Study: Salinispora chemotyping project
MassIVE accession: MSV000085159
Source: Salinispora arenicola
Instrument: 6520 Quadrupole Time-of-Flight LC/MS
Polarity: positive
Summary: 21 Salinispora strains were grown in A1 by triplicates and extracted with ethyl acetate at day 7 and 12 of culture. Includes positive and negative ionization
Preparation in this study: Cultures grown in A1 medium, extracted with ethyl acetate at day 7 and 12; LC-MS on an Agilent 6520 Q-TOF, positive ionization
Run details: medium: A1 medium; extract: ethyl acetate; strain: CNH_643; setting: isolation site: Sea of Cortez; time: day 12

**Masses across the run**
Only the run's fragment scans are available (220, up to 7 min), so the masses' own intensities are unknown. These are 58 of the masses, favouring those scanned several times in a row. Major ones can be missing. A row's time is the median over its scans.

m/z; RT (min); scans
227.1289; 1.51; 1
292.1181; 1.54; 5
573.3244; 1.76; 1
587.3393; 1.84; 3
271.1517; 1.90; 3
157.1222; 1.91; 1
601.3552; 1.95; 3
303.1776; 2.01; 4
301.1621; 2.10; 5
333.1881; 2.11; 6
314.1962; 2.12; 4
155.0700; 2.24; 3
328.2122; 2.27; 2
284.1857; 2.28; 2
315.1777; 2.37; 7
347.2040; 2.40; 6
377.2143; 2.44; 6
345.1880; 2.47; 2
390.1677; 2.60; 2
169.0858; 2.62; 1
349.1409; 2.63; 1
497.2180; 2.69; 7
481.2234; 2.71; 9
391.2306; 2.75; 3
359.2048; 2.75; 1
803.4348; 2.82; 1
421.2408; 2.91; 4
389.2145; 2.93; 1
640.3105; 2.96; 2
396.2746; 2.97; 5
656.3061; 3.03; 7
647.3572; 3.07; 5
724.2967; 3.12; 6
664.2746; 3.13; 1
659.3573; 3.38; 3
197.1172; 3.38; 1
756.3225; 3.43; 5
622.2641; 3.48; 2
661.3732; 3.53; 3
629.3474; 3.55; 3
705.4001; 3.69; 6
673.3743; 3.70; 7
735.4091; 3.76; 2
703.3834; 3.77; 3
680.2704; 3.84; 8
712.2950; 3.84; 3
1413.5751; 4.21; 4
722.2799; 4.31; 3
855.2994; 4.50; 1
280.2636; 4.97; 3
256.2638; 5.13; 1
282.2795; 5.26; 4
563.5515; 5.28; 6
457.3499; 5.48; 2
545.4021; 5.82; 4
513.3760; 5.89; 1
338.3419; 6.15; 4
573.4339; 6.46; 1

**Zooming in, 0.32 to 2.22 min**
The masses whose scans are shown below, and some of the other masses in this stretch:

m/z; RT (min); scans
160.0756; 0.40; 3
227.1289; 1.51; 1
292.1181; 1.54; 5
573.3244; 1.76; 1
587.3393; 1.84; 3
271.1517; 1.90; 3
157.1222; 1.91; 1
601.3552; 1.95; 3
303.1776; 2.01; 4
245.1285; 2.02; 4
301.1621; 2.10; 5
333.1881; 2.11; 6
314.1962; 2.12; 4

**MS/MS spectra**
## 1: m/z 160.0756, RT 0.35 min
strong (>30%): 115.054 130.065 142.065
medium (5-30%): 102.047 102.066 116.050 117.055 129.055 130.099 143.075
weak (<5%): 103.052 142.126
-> Ion C10H10NO+, likely [M+H]+ of C10H9NO; structure open.
Peak formulas, by exact mass:
  142.065 = C10H8N+
  130.065 = C9H8N+
  116.050 = C8H6N+
  115.054 = C9H7+
  102.047 = C8H6+•

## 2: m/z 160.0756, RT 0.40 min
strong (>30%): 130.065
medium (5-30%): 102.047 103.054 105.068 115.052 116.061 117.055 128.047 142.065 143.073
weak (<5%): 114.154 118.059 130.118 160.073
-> Ion C10H10NO+, likely [M+H]+ of C10H9NO; structure open.
Peak formulas, by exact mass:
  142.065 = C10H8N+
  130.065 = C9H8N+
  116.061 = C9H8+•
  103.054 = C8H7+
  102.047 = C8H6+•

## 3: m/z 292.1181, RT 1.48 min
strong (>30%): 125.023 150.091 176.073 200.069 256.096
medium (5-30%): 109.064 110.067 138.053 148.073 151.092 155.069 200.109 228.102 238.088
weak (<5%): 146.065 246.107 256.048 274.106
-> Ion C15H18NO5+, likely [M+H]+ of C15H17NO5; structure open.
Peak formulas, by exact mass:
  274.106 = C15H16NO4+
  256.096 = C15H14NO3+
  228.102 = C14H14NO2+
  200.069 = C12H10NO2+
  155.069 = C8H11O3+
  150.091 = C9H12NO+
  125.023 = C6H5O3+
  109.064 = C7H9O+

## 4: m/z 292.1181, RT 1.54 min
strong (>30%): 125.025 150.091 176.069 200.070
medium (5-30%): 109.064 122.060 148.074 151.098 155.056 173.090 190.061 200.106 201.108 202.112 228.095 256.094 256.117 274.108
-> Ion C15H18NO5+, likely [M+H]+ of C15H17NO5; structure open.
Peak formulas, by exact mass:
  274.108 = C15H16NO4+
  200.106 = C13H14NO+
  200.070 = C12H10NO2+
  176.069 = C10H10NO2+
  151.098 = C9H13NO+•
  150.091 = C9H12NO+
  122.060 = C7H8NO+
  109.064 = C7H9O+

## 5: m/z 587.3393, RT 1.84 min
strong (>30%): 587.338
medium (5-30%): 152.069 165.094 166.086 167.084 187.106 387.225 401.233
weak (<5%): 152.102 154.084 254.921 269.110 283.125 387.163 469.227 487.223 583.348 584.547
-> [M+H]+ of C26H46N6O9, probably desmethylenylnocardamine, O=C1CCC(=O)N(O)CCCCCNC(=O)CCC(=O)N(O)CCCCNC(=O)CCC(=O)N(O)CCCCCN1.
Peak formulas, by exact mass:
  587.338 = C26H47N6O9+ precursor
  487.223 = C20H33N5O9+•
  469.227 = C21H33N4O8+
  387.225 = C17H31N4O6+
  283.125 = C8H19N4O7+
  269.110 = C7H17N4O7+
  166.086 = C9H12NO2+
Candidates for C26H46N6O9 [M+H]+, with the chance of each:
  desmethylenylnocardamine, O=C1CCC(=O)N(O)CCCCCNC(=O)CCC(=O)N(O)CCCCNC(=O)CCC(=O)N(O)CCCCCN1 (0.83)
  none of these (0.17)

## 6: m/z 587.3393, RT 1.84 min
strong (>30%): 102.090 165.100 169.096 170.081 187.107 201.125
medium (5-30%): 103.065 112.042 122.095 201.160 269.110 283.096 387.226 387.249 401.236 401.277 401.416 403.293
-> [M+H]+ of C26H46N6O9, probably desmethylenylnocardamine, O=C1CCC(=O)N(O)CCCCCNC(=O)CCC(=O)N(O)CCCCNC(=O)CCC(=O)N(O)CCCCCN1.
Peak formulas, by exact mass:
  387.226 = C17H31N4O6+
  201.160 = C10H21N2O2+
  201.125 = C12H15N3+•
  187.107 = C8H15N2O3+
  170.081 = C8H12NO3+
Candidates for C26H46N6O9 [M+H]+, with the chance of each:
  desmethylenylnocardamine, O=C1CCC(=O)N(O)CCCCCNC(=O)CCC(=O)N(O)CCCCNC(=O)CCC(=O)N(O)CCCCCN1 (0.86)
  none of these (0.14)

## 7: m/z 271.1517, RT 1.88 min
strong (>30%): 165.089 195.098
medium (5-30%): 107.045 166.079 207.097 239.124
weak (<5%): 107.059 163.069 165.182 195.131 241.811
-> Losses from the precursor: CH4O to 239.124. No confident formula. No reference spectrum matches.

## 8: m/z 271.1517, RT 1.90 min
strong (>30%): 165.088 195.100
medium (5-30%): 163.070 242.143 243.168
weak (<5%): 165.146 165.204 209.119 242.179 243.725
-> No confident formula. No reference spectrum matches.

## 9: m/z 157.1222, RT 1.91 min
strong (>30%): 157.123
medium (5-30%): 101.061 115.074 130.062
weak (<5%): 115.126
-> Tentative composition C9H17O2+. A better scan would help confirm this.

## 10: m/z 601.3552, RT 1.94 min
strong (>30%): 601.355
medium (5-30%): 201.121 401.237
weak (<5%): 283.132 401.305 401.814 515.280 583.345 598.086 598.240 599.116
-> [M+H]+ of C27H48N6O9; best candidate, uncertain: deferrioxamine E, O=C1CCC(O)=NCCCCCN(O)C(=O)CCC(O)=NCCCCCN(O)C(=O)CCC(O)=NCCCCCN1O.
Peak formulas, by exact mass:
  601.355 = C27H49N6O9+ precursor
  583.345 = C27H47N6O8+
  515.280 = C22H39N6O8+
  283.132 = C18H19O3+
Candidates for C27H48N6O9 [M+H]+, with the chance of each:
  deferrioxamine E, O=C1CCC(O)=NCCCCCN(O)C(=O)CCC(O)=NCCCCCN(O)C(=O)CCC(O)=NCCCCCN1O (0.53)
  none of these (0.47)

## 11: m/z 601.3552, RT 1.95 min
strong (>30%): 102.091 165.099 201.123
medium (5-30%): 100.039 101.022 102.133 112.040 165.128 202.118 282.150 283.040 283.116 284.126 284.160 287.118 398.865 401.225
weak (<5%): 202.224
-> [M+H]+ of C27H48N6O9: deferrioxamine E, O=C1CCC(O)=NCCCCCN(O)C(=O)CCC(O)=NCCCCCN(O)C(=O)CCC(O)=NCCCCCN1O.
Peak formulas, by exact mass:
  284.160 = C13H22N3O4+
  282.150 = C18H20NO2+
  202.118 = C8H16N3O3+
  201.123 = C9H17N2O3+
  165.128 = C11H17O+
  165.099 = C4H13N4O3+
  112.040 = C5H6NO2+
  102.091 = C5H12NO+
  100.039 = C4H6NO2+
Candidates for C27H48N6O9 [M+H]+, with the chance of each:
  deferrioxamine E, O=C1CCC(O)=NCCCCCN(O)C(=O)CCC(O)=NCCCCCN(O)C(=O)CCC(O)=NCCCCCN1O (0.91)
  none of these (0.09)

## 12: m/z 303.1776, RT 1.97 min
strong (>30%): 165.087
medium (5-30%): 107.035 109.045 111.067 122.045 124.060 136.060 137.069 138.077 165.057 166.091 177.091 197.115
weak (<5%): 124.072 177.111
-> Tentative composition C11H23N6O4+.
Peak formulas, by exact mass:
  197.115 = C7H13N6O+
  165.087 = C5H13N2O4+
  138.077 = C5H8N5+
  137.069 = C5H7N5+•
  136.060 = C4H10NO4+
  124.060 = C3H10NO4+
  111.067 = C4H7N4+

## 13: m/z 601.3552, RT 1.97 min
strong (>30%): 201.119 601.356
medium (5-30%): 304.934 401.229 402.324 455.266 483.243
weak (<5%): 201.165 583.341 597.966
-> Ion formula C27H49N6O9+; adduct and structure open. A better scan would help confirm this.

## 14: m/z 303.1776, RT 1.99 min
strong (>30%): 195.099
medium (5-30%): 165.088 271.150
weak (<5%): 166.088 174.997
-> Ion formula C11H23N6O4+; adduct and structure open.
Peak formulas, by exact mass:
  271.150 = C10H19N6O3+
  195.099 = C9H13N3O2+•
  165.088 = C6H9N6+

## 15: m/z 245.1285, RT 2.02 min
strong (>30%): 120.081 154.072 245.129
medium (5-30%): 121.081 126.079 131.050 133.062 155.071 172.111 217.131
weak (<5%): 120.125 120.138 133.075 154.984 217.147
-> Ion C14H17N2O2+, likely [M+H]+ of C14H16N2O2; structure open.
Peak formulas, by exact mass:
  245.129 = C14H17N2O2+ precursor
  172.111 = C12H14N+
  120.081 = C8H10N+
Candidates for C14H16N2O2 [M+H]+, with the chance of each:
  cyclo(L-Phe-D-Pro), O=C1NC(Cc2ccccc2)C(=O)N2CCCC12 (0.39)
  none of these (0.61)

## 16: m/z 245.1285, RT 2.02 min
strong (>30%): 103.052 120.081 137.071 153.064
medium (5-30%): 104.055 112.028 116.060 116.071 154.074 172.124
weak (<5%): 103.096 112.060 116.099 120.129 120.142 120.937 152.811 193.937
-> [M+H]+ of C14H16N2O2; a weak lead is cyclo(L-Phe-D-Pro), O=C1NC(Cc2ccccc2)C(=O)N2CCCC12 or something close to it. A better scan would help confirm this.
Peak formulas, by exact mass:
  154.074 = C7H10N2O2+•
  137.071 = C7H9N2O+
  120.081 = C8H10N+
  116.071 = C5H10NO2+
  112.028 = C4H4N2O2+•

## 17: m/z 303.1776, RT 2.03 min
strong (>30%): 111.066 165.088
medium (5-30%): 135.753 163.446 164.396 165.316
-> Tentative composition C11H23N6O4+. A better scan would help confirm this.
Peak formulas, by exact mass:
  111.066 = C4H7N4+

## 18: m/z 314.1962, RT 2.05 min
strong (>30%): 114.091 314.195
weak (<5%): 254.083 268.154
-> Tentative composition C16H28NO5+. A better scan would help confirm this.
Peak formulas, by exact mass:
  314.195 = C16H28NO5+ precursor
  114.091 = C6H12NO+

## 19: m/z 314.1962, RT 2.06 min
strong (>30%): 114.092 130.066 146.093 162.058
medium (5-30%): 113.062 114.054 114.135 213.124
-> Tentative composition C16H28NO5+. A better scan would help confirm this.
Peak formulas, by exact mass:
  114.092 = C6H12NO+
  114.054 = C5H8NO2+

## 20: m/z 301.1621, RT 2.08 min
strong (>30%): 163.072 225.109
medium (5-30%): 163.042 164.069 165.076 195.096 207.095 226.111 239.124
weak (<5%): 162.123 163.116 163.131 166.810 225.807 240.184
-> Ion C11H21N6O4+, likely [M+H]+ of C11H20N6O4; structure open.
Peak formulas, by exact mass:
  239.124 = C9H15N6O2+
  225.109 = C8H13N6O2+
  165.076 = C7H9N4O+
Candidates, with the chance of each:
  COCNc1nc(N(CO)COC)nc(N(CO)COC)n1 as [M+H-H2O]+ (0.18)
  COCNc1nc(NC(C)=O)nc(N(COC)COC)n1 as [M+H]+ (0.07)
  COCN(CO)c1nc(NCO)nc(N(COC)COC)n1 as [M+H-H2O]+ (0.06)
  COCNc1nc(N(C)COC)nc(N(C=O)COC)n1 as [M+H]+ (0.04)
  none of these (0.65)

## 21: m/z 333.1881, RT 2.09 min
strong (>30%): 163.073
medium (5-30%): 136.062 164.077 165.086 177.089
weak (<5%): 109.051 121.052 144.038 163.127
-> Ion C12H25N6O5+, likely [M+H]+ of C12H24N6O5; structure open. A better scan would help confirm this.
Peak formulas, by exact mass:
  165.086 = C5H13N2O4+
  163.073 = C6H7N6+
  136.062 = C5H6N5+
  109.051 = C4H5N4+
Candidates for C12H24N6O5 [M+H]+, with the chance of each:
  COCN(COC)c1nc(NCO)nc(N(COC)COC)n1 (0.42)
  COCNc1nc(N(CO)COC)nc(N(COC)COC)n1 (0.27)
  none of these (0.31)

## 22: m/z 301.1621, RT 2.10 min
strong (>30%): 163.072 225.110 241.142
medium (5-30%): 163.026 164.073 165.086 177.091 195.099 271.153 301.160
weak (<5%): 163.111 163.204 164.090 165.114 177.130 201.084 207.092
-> Ion C11H21N6O4+, likely [M+H]+ of C11H20N6O4; structure open. A better scan would help confirm this.
Peak formulas, by exact mass:
  301.160 = C11H21N6O4+ precursor
  225.110 = C8H13N6O2+
  195.099 = C7H11N6O+
  165.086 = C5H13N2O4+
  163.026 = C8H5NO3+•

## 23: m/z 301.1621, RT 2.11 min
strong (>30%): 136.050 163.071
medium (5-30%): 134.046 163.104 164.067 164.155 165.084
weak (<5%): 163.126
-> Ion C11H21N6O4+, likely [M+H]+ of C11H20N6O4; structure open. A better scan would help confirm this.
Peak formulas, by exact mass:
  164.067 = C4H10N3O4+
  163.071 = C5H11N2O4+
  136.050 = C6H6N3O+
  134.046 = C5H4N5+
Candidates, with the chance of each:
  COCNc1nc(N(CO)COC)nc(N(CO)COC)n1 as [M+H-H2O]+ (0.15)
  COCNc1nc(NC(C)=O)nc(N(COC)COC)n1 as [M+H]+ (0.06)
  COCN(CO)c1nc(NCO)nc(N(COC)COC)n1 as [M+H-H2O]+ (0.05)
  COCNc1nc(N(C)COC)nc(N(C=O)COC)n1 as [M+H]+ (0.03)
  none of these (0.71)

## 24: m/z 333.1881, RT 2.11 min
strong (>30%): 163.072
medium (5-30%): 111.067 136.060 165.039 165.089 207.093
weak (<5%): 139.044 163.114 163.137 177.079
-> Ion C12H25N6O5+, likely [M+H]+ of C12H24N6O5; structure open. A better scan would help confirm this.
Peak formulas, by exact mass:
  136.060 = C4H10NO4+
  111.067 = C4H7N4+
Candidates for C12H24N6O5 [M+H]+, with the chance of each:
  COCN(COC)c1nc(NCO)nc(N(COC)COC)n1 (0.42)
  COCNc1nc(N(CO)COC)nc(N(COC)COC)n1 (0.27)
  none of these (0.31)

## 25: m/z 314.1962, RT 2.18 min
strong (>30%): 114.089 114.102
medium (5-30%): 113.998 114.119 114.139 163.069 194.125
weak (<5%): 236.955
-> Ion formula C16H28NO5+; adduct and structure open. A better scan would help confirm this.

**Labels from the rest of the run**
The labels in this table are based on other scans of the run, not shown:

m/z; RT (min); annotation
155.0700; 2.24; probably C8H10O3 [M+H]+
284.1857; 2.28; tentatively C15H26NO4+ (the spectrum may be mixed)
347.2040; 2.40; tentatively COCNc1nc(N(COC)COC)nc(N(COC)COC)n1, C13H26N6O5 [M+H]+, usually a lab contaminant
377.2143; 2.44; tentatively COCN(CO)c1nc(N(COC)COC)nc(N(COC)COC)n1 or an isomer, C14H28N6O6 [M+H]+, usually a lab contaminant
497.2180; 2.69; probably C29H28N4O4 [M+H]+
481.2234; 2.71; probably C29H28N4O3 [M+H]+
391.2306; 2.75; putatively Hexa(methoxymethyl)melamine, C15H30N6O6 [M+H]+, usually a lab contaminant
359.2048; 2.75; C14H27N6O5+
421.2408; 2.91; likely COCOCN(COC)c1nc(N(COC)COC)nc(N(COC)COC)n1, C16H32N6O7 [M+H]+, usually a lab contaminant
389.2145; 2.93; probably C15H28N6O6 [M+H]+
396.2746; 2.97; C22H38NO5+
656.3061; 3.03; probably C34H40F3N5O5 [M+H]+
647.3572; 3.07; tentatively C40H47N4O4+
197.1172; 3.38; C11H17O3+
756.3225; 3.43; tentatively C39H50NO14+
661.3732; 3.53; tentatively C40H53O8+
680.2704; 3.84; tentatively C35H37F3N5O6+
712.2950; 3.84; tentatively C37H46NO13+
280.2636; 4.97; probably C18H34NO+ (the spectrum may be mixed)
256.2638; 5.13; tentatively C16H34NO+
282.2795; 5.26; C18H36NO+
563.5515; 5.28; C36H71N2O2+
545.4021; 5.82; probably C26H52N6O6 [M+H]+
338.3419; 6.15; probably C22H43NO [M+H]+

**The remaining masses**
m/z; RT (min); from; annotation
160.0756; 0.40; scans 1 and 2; probably C10H9NO [M+H]+
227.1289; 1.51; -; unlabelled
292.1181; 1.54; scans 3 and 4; probably C15H17NO5 [M+H]+
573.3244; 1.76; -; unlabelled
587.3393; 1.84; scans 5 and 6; likely desmethylenylnocardamine, C26H46N6O9 [M+H]+
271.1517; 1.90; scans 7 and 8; unlabelled
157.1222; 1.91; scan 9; tentatively C9H17O2+
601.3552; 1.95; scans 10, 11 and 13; deferrioxamine E, C27H48N6O9 [M+H]+
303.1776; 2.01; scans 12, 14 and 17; tentatively C11H23N6O4+
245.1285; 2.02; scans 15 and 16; tentatively cyclo(L-Phe-D-Pro) or an isomer, C14H16N2O2 [M+H]+
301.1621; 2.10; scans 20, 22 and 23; probably C11H20N6O4 [M+H]+
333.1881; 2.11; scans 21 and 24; probably C12H24N6O5 [M+H]+
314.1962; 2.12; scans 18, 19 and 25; tentatively C16H28NO5+
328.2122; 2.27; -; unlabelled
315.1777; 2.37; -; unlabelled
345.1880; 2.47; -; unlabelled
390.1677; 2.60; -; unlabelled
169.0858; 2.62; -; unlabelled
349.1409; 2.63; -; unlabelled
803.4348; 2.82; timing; probably [2M+Na]+ of the molecule that gives 391.2306 (putatively Hexa(methoxymethyl)melamine), usually a lab contaminant
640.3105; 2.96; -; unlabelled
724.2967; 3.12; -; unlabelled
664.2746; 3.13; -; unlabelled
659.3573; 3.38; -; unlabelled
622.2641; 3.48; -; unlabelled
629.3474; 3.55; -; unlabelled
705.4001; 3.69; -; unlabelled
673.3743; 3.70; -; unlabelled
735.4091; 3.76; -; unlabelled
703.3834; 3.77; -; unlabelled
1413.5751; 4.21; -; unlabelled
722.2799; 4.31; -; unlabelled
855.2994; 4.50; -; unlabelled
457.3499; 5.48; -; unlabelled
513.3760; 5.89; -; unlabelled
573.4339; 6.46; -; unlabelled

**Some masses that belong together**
- At 2.75 min, 2 masses probably come from one molecule, putatively Hexa(methoxymethyl)melamine (C15H30N6O6), usually a lab contaminant: 391.2306 [M+H]+ and 803.4348 [2M+Na]+.